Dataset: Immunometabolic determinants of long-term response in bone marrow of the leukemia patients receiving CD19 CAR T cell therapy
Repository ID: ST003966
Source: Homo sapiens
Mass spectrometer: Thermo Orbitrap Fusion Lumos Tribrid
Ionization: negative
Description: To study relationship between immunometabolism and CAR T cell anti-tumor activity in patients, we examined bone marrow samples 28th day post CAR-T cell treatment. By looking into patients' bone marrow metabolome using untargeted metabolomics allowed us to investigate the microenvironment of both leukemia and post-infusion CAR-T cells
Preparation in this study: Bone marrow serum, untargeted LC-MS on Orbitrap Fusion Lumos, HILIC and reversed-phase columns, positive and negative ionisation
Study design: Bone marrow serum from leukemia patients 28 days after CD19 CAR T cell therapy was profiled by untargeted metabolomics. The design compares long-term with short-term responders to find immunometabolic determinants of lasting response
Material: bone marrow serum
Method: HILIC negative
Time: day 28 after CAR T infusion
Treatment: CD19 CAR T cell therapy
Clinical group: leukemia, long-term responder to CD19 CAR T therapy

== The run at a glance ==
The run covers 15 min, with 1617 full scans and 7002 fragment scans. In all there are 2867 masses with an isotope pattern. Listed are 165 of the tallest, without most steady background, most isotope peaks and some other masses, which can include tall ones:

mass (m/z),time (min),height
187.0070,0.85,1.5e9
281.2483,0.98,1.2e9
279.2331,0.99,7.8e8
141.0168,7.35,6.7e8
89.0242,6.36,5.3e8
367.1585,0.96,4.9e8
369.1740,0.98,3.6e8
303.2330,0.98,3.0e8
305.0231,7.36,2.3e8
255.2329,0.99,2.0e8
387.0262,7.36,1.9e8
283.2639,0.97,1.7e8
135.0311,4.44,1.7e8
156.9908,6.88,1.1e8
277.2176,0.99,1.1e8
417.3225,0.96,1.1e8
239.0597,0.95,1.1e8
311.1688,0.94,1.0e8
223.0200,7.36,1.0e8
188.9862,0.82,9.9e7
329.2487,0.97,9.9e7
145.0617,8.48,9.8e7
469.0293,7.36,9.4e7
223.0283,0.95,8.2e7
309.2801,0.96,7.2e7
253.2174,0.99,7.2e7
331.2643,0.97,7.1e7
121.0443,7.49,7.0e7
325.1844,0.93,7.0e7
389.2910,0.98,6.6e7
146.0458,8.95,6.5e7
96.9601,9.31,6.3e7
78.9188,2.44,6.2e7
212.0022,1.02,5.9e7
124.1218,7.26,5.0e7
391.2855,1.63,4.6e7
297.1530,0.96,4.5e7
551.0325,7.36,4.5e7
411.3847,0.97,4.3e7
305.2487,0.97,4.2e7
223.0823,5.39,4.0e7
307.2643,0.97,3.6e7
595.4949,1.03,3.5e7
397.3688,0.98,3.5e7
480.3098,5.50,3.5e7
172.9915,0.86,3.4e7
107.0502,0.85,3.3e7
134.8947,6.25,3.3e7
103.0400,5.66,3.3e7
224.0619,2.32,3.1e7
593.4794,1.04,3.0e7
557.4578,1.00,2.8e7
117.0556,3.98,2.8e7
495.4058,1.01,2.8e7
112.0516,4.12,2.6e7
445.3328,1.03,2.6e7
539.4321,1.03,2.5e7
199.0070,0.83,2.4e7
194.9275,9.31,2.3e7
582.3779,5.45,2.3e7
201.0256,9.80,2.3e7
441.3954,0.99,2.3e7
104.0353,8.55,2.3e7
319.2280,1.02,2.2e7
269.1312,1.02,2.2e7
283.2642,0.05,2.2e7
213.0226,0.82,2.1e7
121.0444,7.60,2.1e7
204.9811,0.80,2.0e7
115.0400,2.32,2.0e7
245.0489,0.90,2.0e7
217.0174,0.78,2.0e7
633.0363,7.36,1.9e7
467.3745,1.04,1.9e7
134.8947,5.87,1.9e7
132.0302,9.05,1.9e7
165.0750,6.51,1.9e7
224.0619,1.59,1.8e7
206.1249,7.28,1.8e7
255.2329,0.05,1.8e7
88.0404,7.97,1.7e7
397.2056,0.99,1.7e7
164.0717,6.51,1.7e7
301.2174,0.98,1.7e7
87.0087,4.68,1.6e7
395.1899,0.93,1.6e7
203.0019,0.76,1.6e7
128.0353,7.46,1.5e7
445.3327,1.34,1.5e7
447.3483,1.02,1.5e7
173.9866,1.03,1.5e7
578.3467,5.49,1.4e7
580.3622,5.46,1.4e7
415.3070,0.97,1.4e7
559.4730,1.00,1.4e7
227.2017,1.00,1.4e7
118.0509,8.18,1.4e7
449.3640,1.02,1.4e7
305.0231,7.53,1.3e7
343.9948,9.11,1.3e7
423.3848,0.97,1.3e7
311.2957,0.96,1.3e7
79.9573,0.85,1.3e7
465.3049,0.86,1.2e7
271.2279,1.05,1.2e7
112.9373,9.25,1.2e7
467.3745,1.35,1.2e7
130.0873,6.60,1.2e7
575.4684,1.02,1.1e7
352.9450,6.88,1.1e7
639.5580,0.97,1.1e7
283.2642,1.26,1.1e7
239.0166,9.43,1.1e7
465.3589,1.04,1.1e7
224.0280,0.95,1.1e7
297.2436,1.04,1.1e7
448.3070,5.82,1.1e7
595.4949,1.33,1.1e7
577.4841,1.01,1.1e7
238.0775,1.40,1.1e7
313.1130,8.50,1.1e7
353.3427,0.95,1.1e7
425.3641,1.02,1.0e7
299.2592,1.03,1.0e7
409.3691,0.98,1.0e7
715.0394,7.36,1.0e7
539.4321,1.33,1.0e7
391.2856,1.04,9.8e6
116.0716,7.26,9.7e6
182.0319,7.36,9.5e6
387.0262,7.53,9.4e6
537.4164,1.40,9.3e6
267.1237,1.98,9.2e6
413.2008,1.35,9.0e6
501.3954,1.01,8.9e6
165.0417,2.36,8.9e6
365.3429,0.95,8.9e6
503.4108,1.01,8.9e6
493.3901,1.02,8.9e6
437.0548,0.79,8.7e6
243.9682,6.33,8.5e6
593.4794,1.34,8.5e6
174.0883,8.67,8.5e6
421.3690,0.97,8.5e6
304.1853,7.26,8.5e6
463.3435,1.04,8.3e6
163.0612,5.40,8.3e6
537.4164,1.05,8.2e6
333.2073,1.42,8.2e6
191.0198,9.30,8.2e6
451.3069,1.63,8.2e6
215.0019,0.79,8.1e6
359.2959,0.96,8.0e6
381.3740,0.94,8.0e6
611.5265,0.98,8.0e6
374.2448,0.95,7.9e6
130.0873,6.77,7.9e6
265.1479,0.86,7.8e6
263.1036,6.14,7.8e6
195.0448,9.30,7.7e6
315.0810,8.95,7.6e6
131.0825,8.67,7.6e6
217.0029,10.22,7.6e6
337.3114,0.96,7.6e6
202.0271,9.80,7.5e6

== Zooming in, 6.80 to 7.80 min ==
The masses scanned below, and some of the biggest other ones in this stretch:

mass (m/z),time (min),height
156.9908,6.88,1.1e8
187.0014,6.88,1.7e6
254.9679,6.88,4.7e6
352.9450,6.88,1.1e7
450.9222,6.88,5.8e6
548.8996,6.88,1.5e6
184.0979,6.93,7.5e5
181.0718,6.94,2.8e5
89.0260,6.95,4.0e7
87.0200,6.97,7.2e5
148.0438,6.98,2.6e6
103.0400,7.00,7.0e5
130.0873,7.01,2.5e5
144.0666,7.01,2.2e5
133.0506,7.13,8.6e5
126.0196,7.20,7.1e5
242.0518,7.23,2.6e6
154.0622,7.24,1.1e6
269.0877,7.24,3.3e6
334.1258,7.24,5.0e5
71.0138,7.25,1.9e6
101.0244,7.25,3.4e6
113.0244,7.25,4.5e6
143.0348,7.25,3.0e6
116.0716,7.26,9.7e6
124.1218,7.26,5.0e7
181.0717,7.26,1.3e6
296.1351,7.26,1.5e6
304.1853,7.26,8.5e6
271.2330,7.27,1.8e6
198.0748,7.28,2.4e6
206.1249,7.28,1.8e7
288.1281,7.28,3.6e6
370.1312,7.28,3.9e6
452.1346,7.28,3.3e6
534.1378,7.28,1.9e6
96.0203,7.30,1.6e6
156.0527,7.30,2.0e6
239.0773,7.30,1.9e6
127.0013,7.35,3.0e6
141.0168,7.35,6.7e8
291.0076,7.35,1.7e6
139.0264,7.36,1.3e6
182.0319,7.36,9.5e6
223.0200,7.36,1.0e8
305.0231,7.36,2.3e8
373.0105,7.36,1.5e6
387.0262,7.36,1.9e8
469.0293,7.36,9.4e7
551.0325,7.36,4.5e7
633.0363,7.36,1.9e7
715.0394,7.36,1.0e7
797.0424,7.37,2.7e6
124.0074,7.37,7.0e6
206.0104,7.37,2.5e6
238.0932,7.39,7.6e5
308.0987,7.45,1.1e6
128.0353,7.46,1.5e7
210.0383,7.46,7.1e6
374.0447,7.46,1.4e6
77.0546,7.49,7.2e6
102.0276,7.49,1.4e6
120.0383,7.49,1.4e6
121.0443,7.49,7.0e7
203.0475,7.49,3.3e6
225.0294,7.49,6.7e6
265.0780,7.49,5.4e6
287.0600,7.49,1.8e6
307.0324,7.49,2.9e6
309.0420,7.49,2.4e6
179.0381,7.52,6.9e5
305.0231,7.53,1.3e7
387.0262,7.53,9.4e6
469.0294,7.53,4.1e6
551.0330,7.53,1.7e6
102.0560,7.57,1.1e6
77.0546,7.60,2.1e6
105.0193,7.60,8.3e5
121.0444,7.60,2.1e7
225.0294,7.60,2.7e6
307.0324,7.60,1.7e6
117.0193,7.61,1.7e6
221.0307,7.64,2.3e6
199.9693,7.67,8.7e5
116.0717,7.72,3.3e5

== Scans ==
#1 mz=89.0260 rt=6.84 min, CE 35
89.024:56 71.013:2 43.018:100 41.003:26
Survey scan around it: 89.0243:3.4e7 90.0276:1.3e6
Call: Ion formula C3H5O3-; adduct and structure open.
Annotated peaks:
- m/z 41.003 C2HO- (CH4O2 lost)
- m/z 43.018 C2H3O- (CH2O2 lost)
- m/z 89.024 C3H5O3- precursor

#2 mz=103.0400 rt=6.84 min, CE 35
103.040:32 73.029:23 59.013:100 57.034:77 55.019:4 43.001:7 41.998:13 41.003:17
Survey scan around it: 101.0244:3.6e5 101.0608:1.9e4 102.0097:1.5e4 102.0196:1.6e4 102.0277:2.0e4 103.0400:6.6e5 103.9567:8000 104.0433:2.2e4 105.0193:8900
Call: Ion formula C4H7O3-; adduct and structure open.
Annotated peaks:
- m/z 41.003 C2HO- (C2H6O2 lost)
- m/z 57.034 C3H5O- (CH2O2 lost)
- m/z 59.013 C2H3O2- (C2H4O lost)
- m/z 73.029 C3H5O2- (CH2O lost)
- m/z 103.040 C4H7O3- precursor

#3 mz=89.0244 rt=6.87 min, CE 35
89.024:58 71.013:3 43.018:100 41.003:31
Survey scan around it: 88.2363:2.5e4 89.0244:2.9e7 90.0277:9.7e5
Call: Ion formula C3H5O3-; adduct and structure open.
Annotated peaks:
- m/z 41.003 C2HO- (CH4O2 lost)
- m/z 43.018 C2H3O- (CH2O2 lost)
- m/z 89.024 C3H5O3- precursor

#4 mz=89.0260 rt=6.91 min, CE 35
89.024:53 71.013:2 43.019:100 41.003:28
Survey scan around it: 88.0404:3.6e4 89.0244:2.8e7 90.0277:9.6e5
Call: Ion formula C3H5O3-; adduct and structure open.
Annotated peaks:
- m/z 41.003 C2HO- (CH4O2 lost)
- m/z 43.019 C2H3O- (CH2O2 lost)
- m/z 89.024 C3H5O3- precursor

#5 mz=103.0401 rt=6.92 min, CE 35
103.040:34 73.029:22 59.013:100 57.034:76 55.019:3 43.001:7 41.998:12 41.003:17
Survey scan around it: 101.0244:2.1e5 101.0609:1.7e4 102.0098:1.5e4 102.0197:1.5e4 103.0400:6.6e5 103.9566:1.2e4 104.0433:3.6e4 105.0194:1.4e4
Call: Ion formula C4H7O3-; adduct and structure open.
Annotated peaks:
- m/z 41.003 C2HO- (C2H6O2 lost)
- m/z 57.034 C3H5O- (CH2O2 lost)
- m/z 59.013 C2H3O2- (C2H4O lost)
- m/z 73.029 C3H5O2- (CH2O lost)
- m/z 103.040 C4H7O3- precursor

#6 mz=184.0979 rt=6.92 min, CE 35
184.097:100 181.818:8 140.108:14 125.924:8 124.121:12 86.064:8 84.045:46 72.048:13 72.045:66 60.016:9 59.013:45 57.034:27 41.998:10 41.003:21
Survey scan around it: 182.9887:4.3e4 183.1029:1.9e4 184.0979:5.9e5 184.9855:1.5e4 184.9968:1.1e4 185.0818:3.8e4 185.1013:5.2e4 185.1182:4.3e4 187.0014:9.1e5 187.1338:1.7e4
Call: Ion formula C9H14NO3-; adduct and structure open.
Annotated peaks:
- m/z 41.003 C2HO- (C7H13NO2 lost)
- m/z 41.998 CNO- (C8H14O2 lost)
- m/z 57.034 C3H5O- (C6H9NO2 lost)
- m/z 59.013 C2H3O2- (C7H11NO lost)
- m/z 72.045 C3H6NO- (C6H8O2 lost)
- m/z 84.045 C4H6NO- (C5H8O2 lost)
- m/z 140.108 C8H14NO- (CO2 lost)
- m/z 184.097 C9H14NO3- precursor

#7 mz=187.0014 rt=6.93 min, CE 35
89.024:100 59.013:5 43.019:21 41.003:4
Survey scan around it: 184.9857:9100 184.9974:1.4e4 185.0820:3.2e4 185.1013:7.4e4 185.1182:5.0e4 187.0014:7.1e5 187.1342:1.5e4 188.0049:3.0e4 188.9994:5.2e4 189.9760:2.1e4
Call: Formula only (level 4): C3H9O7P, [M-H]-.
Annotated peaks:
- m/z 41.003 C2HO-
- m/z 43.019 C2H3O- (CH5O6P lost)
- m/z 59.013 C2H3O2- (CH5O5P lost)
- m/z 89.024 C3H5O3- (H3PO4 lost)

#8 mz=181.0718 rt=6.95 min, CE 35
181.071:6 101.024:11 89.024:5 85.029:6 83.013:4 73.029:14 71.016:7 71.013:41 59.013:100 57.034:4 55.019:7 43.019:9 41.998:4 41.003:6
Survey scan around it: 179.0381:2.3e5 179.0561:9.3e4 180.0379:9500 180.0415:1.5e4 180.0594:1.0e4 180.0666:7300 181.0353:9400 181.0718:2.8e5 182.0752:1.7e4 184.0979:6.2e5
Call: Level 3: C6H14O6 | [M-H]- | Mannitol or isomer | OCC(O)C(O)C(O)C(O)CO.
Annotated peaks:
- m/z 41.003 C2HO-
- m/z 43.019 C2H3O- (C4H10O5 lost)
- m/z 55.019 C3H3O-
- m/z 57.034 C3H5O- (C3H8O5 lost)
- m/z 59.013 C2H3O2- (C4H10O4 lost)
- m/z 71.013 C3H3O2-
- m/z 73.029 C3H5O2- (C3H8O4 lost)
- m/z 83.013 C4H3O2-
- m/z 85.029 C4H5O2-
- m/z 89.024 C3H5O3- (C3H8O3 lost)
- m/z 101.024 C4H5O3-
- m/z 181.071 C6H13O6- precursor

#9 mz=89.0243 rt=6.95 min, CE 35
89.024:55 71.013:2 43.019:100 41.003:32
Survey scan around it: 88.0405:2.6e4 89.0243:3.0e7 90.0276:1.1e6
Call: Ion formula C3H5O3-; adduct and structure open. May be an in-source fragment.
Annotated peaks:
- m/z 41.003 C2HO- (CH4O2 lost)
- m/z 43.019 C2H3O- (CH2O2 lost)
- m/z 89.024 C3H5O3- precursor

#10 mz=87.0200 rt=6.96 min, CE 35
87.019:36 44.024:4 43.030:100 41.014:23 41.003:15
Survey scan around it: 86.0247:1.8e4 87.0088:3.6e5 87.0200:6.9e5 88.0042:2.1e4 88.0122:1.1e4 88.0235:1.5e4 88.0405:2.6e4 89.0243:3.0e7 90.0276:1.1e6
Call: Ion formula C2H3N2O2-; adduct and structure open. Class: Carboxylic acids and derivatives.

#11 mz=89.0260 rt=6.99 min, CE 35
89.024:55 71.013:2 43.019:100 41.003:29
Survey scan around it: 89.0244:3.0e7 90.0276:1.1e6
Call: Ion formula C3H5O3-; adduct and structure open.
Annotated peaks:
- m/z 41.003 C2HO- (CH4O2 lost)
- m/z 43.019 C2H3O- (CH2O2 lost)
- m/z 89.024 C3H5O3- precursor

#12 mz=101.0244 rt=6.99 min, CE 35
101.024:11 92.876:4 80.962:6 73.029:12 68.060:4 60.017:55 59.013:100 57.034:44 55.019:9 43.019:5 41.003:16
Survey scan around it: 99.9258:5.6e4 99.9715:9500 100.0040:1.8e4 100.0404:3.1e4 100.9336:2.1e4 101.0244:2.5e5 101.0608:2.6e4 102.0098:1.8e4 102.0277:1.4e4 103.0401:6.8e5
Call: Ion formula C4H5O3-; adduct and structure open. May be an in-source fragment.
Annotated peaks:
- m/z 41.003 C2HO- (C2H4O2 lost)
- m/z 43.019 C2H3O- (C2H2O2 lost)
- m/z 55.019 C3H3O- (CH2O2 lost)
- m/z 57.034 C3H5O- (CO2 lost)
- m/z 59.013 C2H3O2- (C2H2O lost)
- m/z 73.029 C3H5O2- (CO lost)
- m/z 101.024 C4H5O3- precursor

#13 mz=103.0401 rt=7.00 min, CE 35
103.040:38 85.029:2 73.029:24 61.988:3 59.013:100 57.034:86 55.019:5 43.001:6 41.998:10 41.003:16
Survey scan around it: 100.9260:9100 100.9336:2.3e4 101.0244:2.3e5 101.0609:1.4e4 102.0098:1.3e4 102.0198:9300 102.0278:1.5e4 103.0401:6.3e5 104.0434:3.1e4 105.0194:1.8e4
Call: Ion formula C4H7O3-; adduct and structure open.
Annotated peaks:
- m/z 41.003 C2HO- (C2H6O2 lost)
- m/z 55.019 C3H3O- (CH4O2 lost)
- m/z 57.034 C3H5O- (CH2O2 lost)
- m/z 59.013 C2H3O2- (C2H4O lost)
- m/z 73.029 C3H5O2- (CH2O lost)
- m/z 103.040 C4H7O3- precursor

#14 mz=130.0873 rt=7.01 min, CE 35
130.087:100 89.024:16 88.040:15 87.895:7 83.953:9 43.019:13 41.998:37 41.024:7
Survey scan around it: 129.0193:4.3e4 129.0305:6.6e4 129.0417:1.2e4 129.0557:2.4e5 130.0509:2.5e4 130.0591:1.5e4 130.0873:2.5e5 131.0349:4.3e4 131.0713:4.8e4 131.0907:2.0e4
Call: Ion formula C6H12NO2-; adduct and structure open.
Annotated peaks:
- m/z 41.998 CNO- (C5H12O lost)
- m/z 43.019 C2H3O- (C4H9NO lost)
- m/z 88.040 C3H6NO2- (C3H6 lost)
- m/z 130.087 C6H12NO2- precursor

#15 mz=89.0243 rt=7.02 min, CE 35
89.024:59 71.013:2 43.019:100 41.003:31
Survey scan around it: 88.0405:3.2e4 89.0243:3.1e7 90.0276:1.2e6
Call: Ion formula C3H5O3-; adduct and structure open. May be an in-source fragment.
Annotated peaks:
- m/z 41.003 C2HO- (CH4O2 lost)
- m/z 43.019 C2H3O- (CH2O2 lost)
- m/z 89.024 C3H5O3- precursor

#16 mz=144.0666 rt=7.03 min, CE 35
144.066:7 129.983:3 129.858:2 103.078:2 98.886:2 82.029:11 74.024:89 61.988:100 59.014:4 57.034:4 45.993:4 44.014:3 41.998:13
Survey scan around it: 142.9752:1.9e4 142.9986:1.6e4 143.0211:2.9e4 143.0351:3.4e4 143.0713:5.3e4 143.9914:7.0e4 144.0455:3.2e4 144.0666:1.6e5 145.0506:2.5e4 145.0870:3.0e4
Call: Ion formula C6H10NO3-; adduct and structure open.
Annotated peaks:
- m/z 41.998 CNO- (C5H10O2 lost)
- m/z 57.034 C3H5O- (C3H5NO2 lost)
- m/z 74.024 C2H4NO2- (C4H6O lost)
- m/z 82.029 C4H4NO- (C2H6O2 lost)
- m/z 144.066 C6H10NO3- precursor

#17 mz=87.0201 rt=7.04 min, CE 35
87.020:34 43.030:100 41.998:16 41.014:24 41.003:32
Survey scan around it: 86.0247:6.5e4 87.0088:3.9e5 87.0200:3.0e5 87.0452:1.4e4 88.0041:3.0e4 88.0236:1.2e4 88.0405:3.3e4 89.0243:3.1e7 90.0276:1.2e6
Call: Ion formula C2H3N2O2-; adduct and structure open.
Annotated peaks:
- m/z 41.998 CNO- (CH3NO lost)
- m/z 87.020 C2H3N2O2- precursor

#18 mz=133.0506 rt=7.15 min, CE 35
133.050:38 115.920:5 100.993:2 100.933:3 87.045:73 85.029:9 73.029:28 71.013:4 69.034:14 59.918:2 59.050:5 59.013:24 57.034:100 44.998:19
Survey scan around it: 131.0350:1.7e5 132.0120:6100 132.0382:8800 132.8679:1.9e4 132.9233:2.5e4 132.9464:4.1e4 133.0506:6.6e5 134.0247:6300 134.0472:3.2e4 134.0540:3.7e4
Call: Ion formula C5H9O4-; adduct and structure open.
Annotated peaks:
- m/z 44.998 CHO2- (C4H8O2 lost)
- m/z 57.034 C3H5O- (C2H4O3 lost)
- m/z 59.013 C2H3O2- (C3H6O2 lost)
- m/z 59.050 C3H7O- (C2H2O3 lost)
- m/z 69.034 C4H5O- (CH2O2 + H2O lost)
- m/z 73.029 C3H5O2- (C2H4O2 lost)
- m/z 85.029 C4H5O2- (CH4O2 lost)
- m/z 87.045 C4H7O2- (CH2O2 lost)
- m/z 133.050 C5H9O4- precursor

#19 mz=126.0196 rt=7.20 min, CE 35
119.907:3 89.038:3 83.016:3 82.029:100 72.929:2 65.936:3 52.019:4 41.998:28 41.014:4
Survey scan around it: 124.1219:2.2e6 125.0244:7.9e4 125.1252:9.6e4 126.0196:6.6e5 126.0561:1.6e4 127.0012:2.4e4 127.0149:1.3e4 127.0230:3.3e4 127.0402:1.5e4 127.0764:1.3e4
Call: Ion C5H4NO3-, likely [M-H]- of C5H5NO3; structure open.
Annotated peaks:
- m/z 41.998 CNO- (C4H4O2 lost)
- m/z 52.019 C3H2N- (C2H2O3 lost)
- m/z 82.029 C4H4NO- (CO2 lost)
Possible structures for C5H5NO3 [M-H]- (probability):
- 5-oxo-1,2-dihydropyrrole-3-carboxylic acid, O=C1C=C(C(=O)O)CN1 0.24
- 1H-Pyrrole-2-carboxylic acid, 4,5-dihydro-5-oxo-, O=C1CC=C(C(=O)O)N1 0.05
- 4-isocyanatobut-2-enoic acid, O=C=NCC=CC(=O)O 0.04
- not listed 0.67

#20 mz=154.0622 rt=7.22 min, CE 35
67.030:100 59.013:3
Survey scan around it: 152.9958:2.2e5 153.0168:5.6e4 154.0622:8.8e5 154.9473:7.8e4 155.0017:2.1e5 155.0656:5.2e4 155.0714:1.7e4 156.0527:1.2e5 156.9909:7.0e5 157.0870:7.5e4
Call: Ion formula C6H8N3O2-; adduct and structure open.
Annotated peaks:
- m/z 67.030 C3H3N2- (C3H5NO2 lost)

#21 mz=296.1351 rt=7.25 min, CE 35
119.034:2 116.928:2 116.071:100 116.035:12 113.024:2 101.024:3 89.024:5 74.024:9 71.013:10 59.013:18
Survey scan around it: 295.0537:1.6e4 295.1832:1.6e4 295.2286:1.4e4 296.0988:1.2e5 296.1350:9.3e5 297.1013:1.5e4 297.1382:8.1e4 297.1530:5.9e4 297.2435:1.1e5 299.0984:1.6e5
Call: Tentative composition C11H22NO8-.
Annotated peaks:
- m/z 59.013 C2H3O2-
- m/z 71.013 C3H3O2-
- m/z 74.024 C2H4NO2-
- m/z 89.024 C3H5O3-
- m/z 116.035 C4H6NO3- (C7H16O5 lost)
- m/z 116.071 C5H10NO2- (C6H12O6 lost)

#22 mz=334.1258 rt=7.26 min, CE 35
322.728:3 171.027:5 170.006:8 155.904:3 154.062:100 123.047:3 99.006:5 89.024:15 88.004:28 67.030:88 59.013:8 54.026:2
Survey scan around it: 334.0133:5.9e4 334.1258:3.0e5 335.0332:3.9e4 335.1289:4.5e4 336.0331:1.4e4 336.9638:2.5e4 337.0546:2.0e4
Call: Formula C12H21N3O8 ([M-H]-), rings plus double bonds: 4. No structure assigned.
Annotated peaks:
- m/z 59.013 C2H3O2-
- m/z 67.030 C3H3N2-
- m/z 88.004 C2H2NO3-
- m/z 89.024 C3H5O3-
- m/z 154.062 C6H8N3O2- (C6H12O6 lost)

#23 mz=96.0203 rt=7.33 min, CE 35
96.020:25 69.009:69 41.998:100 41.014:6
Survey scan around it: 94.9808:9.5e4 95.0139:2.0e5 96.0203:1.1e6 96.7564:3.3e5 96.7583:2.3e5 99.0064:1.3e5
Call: Ion C3H2N3O-, likely [M-H]- of C3H3N3O; structure open.
Annotated peaks:
- m/z 41.998 CNO- (C2H2N2 lost)
- m/z 69.009 C2HN2O- (HCN lost)
- m/z 96.020 C3H2N3O- precursor

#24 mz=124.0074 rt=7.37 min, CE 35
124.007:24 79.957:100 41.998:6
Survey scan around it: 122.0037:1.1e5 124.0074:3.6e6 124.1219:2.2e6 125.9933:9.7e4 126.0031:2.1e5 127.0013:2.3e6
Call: [M-H]- of C2H7NO3S: Taurine, NCCS(=O)(=O)O.
Annotated peaks:
- m/z 41.998 CNO-
- m/z 124.007 C2H6NO3S- precursor
Possible structures for C2H7NO3S [M-H]- (probability):
- Taurine, NCCS(=O)(=O)O 0.94
- not listed 0.06

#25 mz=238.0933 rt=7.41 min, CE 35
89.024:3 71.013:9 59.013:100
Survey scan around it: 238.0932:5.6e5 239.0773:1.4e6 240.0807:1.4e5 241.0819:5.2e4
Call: Ion formula C8H16NO7-; adduct and structure open.
Annotated peaks:
- m/z 59.013 C2H3O2- (C6H13NO5 lost)
- m/z 71.013 C3H3O2- (C5H13NO5 lost)

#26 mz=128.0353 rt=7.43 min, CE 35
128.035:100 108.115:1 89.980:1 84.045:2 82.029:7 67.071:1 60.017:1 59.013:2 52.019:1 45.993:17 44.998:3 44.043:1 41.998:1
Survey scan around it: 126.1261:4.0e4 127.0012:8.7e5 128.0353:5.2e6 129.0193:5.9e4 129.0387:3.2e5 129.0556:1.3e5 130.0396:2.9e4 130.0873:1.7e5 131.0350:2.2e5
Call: Ion formula C5H6NO3-; adduct and structure open.
Annotated peaks:
- m/z 41.998 CNO- (C4H6O2 lost)
- m/z 44.998 CHO2- (C4H5NO lost)
- m/z 52.019 C3H2N- (C2H4O3 lost)
- m/z 59.013 C2H3O2- (C3H3NO lost)
- m/z 82.029 C4H4NO- (CH2O2 lost)
- m/z 84.045 C4H6NO- (CO2 lost)
- m/z 128.035 C5H6NO3- precursor

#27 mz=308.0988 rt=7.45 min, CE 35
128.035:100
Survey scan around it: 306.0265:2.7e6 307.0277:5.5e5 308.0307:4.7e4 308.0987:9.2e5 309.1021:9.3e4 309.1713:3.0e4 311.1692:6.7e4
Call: Ion C11H18NO9-, likely [M-H]- of C11H19NO9; structure open.
Annotated peaks:
- m/z 128.035 C5H6NO3- (C6H12O6 lost)
Possible structures for C11H19NO9 [M-H]- (probability):
- NC(CCC(=O)OC1OC(CO)C(O)C(O)C1O)C(=O)O 0.21
- NC(CCC(=O)OC(C=O)C(O)C(O)C(O)CO)C(=O)O 0.05
- NC(CCC(=O)O)C(=O)OCC(O)C(O)C(O)C(O)C=O 0.05
- not listed 0.69

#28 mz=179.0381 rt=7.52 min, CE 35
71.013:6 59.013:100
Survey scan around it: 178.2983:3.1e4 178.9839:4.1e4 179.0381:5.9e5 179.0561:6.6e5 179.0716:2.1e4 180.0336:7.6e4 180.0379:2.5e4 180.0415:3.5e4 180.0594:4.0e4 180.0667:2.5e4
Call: Ion C6H11O4S-, likely [M-H]- of C6H12O4S; structure open.
Annotated peaks:
- m/z 59.013 C2H3O2- (C4H8O2S lost)
- m/z 71.013 C3H3O2- (C3H8O2S lost)

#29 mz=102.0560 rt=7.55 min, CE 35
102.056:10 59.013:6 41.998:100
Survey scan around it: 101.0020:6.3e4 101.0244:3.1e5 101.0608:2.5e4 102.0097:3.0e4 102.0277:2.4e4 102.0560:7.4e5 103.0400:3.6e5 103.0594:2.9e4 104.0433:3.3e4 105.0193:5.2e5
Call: Ion C4H8NO2-, likely [M-H]- of C4H9NO2; structure open.
Annotated peaks:
- m/z 41.998 CNO- (C3H8O lost)
- m/z 59.013 C2H3O2- (C2H5N lost)
- m/z 102.056 C4H8NO2- precursor
Possible structures for C4H9NO2 [M-H]- (probability):
- 3-Aminobutanoic acid, CC(N)CC(=O)O 0.11
- isopropylcarbamic acid, CC(C)NC(=O)O 0.04
- n-Propyl carbamate, CCCOC(N)=O 0.04
- 2-aminoethyl Acetate, CC(=O)OCCN 0.03
- propan-2-yl carbamate, CC(C)OC(N)=O 0.03
- not listed 0.75

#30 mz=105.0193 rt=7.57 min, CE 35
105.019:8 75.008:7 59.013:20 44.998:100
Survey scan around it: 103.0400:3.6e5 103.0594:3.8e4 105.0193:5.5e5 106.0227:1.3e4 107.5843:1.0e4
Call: Ion formula C3H5O4-; adduct and structure open.
Annotated peaks:
- m/z 44.998 CHO2- (C2H4O2 lost)
- m/z 59.013 C2H3O2- (CH2O2 lost)
- m/z 75.008 C2H3O3- (CH2O lost)
- m/z 105.019 C3H5O4- precursor

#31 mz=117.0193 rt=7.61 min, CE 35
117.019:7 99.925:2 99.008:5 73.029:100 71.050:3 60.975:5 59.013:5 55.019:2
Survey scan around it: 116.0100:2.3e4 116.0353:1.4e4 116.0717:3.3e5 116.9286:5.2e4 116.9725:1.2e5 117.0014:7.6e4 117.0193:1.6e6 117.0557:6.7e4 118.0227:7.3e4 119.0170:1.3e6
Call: Ion formula C4H5O4-; adduct and structure open.
Annotated peaks:
- m/z 59.013 C2H3O2- (C2H2O2 lost)
- m/z 73.029 C3H5O2- (CO2 lost)
- m/z 99.008 C4H3O3- (H2O lost)
- m/z 117.019 C4H5O4- precursor

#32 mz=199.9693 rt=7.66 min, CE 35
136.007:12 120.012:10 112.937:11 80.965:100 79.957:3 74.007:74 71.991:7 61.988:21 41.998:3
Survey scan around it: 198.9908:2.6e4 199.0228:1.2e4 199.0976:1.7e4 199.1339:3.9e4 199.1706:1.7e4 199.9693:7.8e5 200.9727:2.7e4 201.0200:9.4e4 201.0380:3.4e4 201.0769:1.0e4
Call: Putatively Cysteine-S-sulfate (C3H7NO5S2, [M-H]-): C(=O)(O)C(N)CSS(=O)(=O)O.
Annotated peaks:
- m/z 71.991 C2H2NS- (CH4O5S lost)
- m/z 74.007 C2H4NS- (CH2O5S lost)
- m/z 80.965 HO3S- (C3H5NO2S lost)
- m/z 112.937 HO3S2- (C3H5NO2 lost)
- m/z 120.012 C3H6NO2S- (SO3 lost)

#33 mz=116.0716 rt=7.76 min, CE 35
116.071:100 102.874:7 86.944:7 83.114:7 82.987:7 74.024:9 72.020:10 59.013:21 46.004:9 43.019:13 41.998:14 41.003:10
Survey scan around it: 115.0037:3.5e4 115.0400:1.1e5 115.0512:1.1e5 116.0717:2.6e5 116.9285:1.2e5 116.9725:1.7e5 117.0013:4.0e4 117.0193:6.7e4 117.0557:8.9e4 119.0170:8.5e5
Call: Ion C5H10NO2-, likely [M-H]- of C5H11NO2; structure open.
Annotated peaks:
- m/z 41.003 C2HO- (C3H9NO lost)
- m/z 41.998 CNO- (C4H10O lost)
- m/z 43.019 C2H3O- (C3H7NO lost)
- m/z 59.013 C2H3O2- (C3H7N lost)
- m/z 74.024 C2H4NO2- (C3H6 lost)
- m/z 116.071 C5H10NO2- precursor

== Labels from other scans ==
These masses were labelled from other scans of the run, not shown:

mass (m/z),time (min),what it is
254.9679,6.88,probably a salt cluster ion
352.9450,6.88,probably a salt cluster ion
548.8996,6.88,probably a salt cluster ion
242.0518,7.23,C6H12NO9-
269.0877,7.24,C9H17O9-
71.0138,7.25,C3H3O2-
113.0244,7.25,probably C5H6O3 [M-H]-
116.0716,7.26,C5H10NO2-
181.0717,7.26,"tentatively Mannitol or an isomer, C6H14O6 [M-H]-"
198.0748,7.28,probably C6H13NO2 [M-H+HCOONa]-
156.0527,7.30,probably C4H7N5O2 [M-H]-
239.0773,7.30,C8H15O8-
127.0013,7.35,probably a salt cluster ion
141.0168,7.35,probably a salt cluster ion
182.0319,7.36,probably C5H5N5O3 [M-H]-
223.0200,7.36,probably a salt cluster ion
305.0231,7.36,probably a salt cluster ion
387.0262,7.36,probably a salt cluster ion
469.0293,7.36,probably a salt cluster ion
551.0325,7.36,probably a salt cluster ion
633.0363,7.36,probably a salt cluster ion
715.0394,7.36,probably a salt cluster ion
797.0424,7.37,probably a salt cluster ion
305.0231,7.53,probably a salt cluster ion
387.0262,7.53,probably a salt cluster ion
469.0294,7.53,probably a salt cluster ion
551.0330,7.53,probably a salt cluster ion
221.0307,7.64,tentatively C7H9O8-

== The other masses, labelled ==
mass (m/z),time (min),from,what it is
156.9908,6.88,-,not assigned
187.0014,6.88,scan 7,probably C3H9O7P [M-H]-
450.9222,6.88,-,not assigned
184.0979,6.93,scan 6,C9H14NO3-
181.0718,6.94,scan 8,"tentatively Mannitol or an isomer, C6H14O6 [M-H]-"
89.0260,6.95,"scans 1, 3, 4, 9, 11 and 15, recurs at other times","C3H5O3- (perhaps background, or a peak's tail)"
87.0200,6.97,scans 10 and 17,C2H3N2O2-
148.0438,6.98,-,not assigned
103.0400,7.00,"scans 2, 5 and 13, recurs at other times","C4H7O3- (perhaps background, or a peak's tail)"
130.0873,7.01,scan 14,C6H12NO2-
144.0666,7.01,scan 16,C6H10NO3-
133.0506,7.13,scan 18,C5H9O4-
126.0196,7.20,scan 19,probably C5H5NO3 [M-H]-
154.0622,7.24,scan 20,C6H8N3O2-
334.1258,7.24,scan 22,probably C12H21N3O8 [M-H]-
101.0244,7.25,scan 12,C4H5O3-
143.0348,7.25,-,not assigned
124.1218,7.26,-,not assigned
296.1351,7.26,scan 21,tentatively C11H22NO8-
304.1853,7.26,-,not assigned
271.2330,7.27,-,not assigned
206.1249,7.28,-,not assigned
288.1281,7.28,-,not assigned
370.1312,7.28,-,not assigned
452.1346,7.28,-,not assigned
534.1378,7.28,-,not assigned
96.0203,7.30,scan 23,probably C3H3N3O [M-H]-
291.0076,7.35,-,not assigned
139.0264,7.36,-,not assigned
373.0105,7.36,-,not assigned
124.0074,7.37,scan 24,"Taurine, C2H7NO3S [M-H]-"
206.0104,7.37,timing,probably [M-H+CH3COONa]- of the molecule that gives 124.0074 (Taurine)
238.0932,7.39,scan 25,C8H16NO7-
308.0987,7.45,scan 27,probably C11H19NO9 [M-H]-
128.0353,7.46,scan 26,C5H6NO3-
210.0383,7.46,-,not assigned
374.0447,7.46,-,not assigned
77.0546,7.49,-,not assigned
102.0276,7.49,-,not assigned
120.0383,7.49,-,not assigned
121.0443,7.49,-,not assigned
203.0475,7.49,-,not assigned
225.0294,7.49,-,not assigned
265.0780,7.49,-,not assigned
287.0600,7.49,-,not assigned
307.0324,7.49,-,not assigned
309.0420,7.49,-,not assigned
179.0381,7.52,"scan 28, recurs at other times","probably C6H12O4S [M-H]- (perhaps background, or a peak's tail)"
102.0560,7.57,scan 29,probably C4H9NO2 [M-H]-
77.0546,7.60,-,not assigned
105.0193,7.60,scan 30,C3H5O4-
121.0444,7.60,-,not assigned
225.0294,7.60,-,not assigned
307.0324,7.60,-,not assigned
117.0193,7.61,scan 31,C4H5O4-
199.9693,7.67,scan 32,"putatively Cysteine-S-sulfate, C3H7NO5S2 [M-H]-"
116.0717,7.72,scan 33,probably C5H11NO2 [M-H]-

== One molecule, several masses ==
- At 7.37 min, 2 masses probably come from one molecule, Taurine (C2H7NO3S): 124.0074 [M-H]- and 206.0104 [M-H+CH3COONa]-.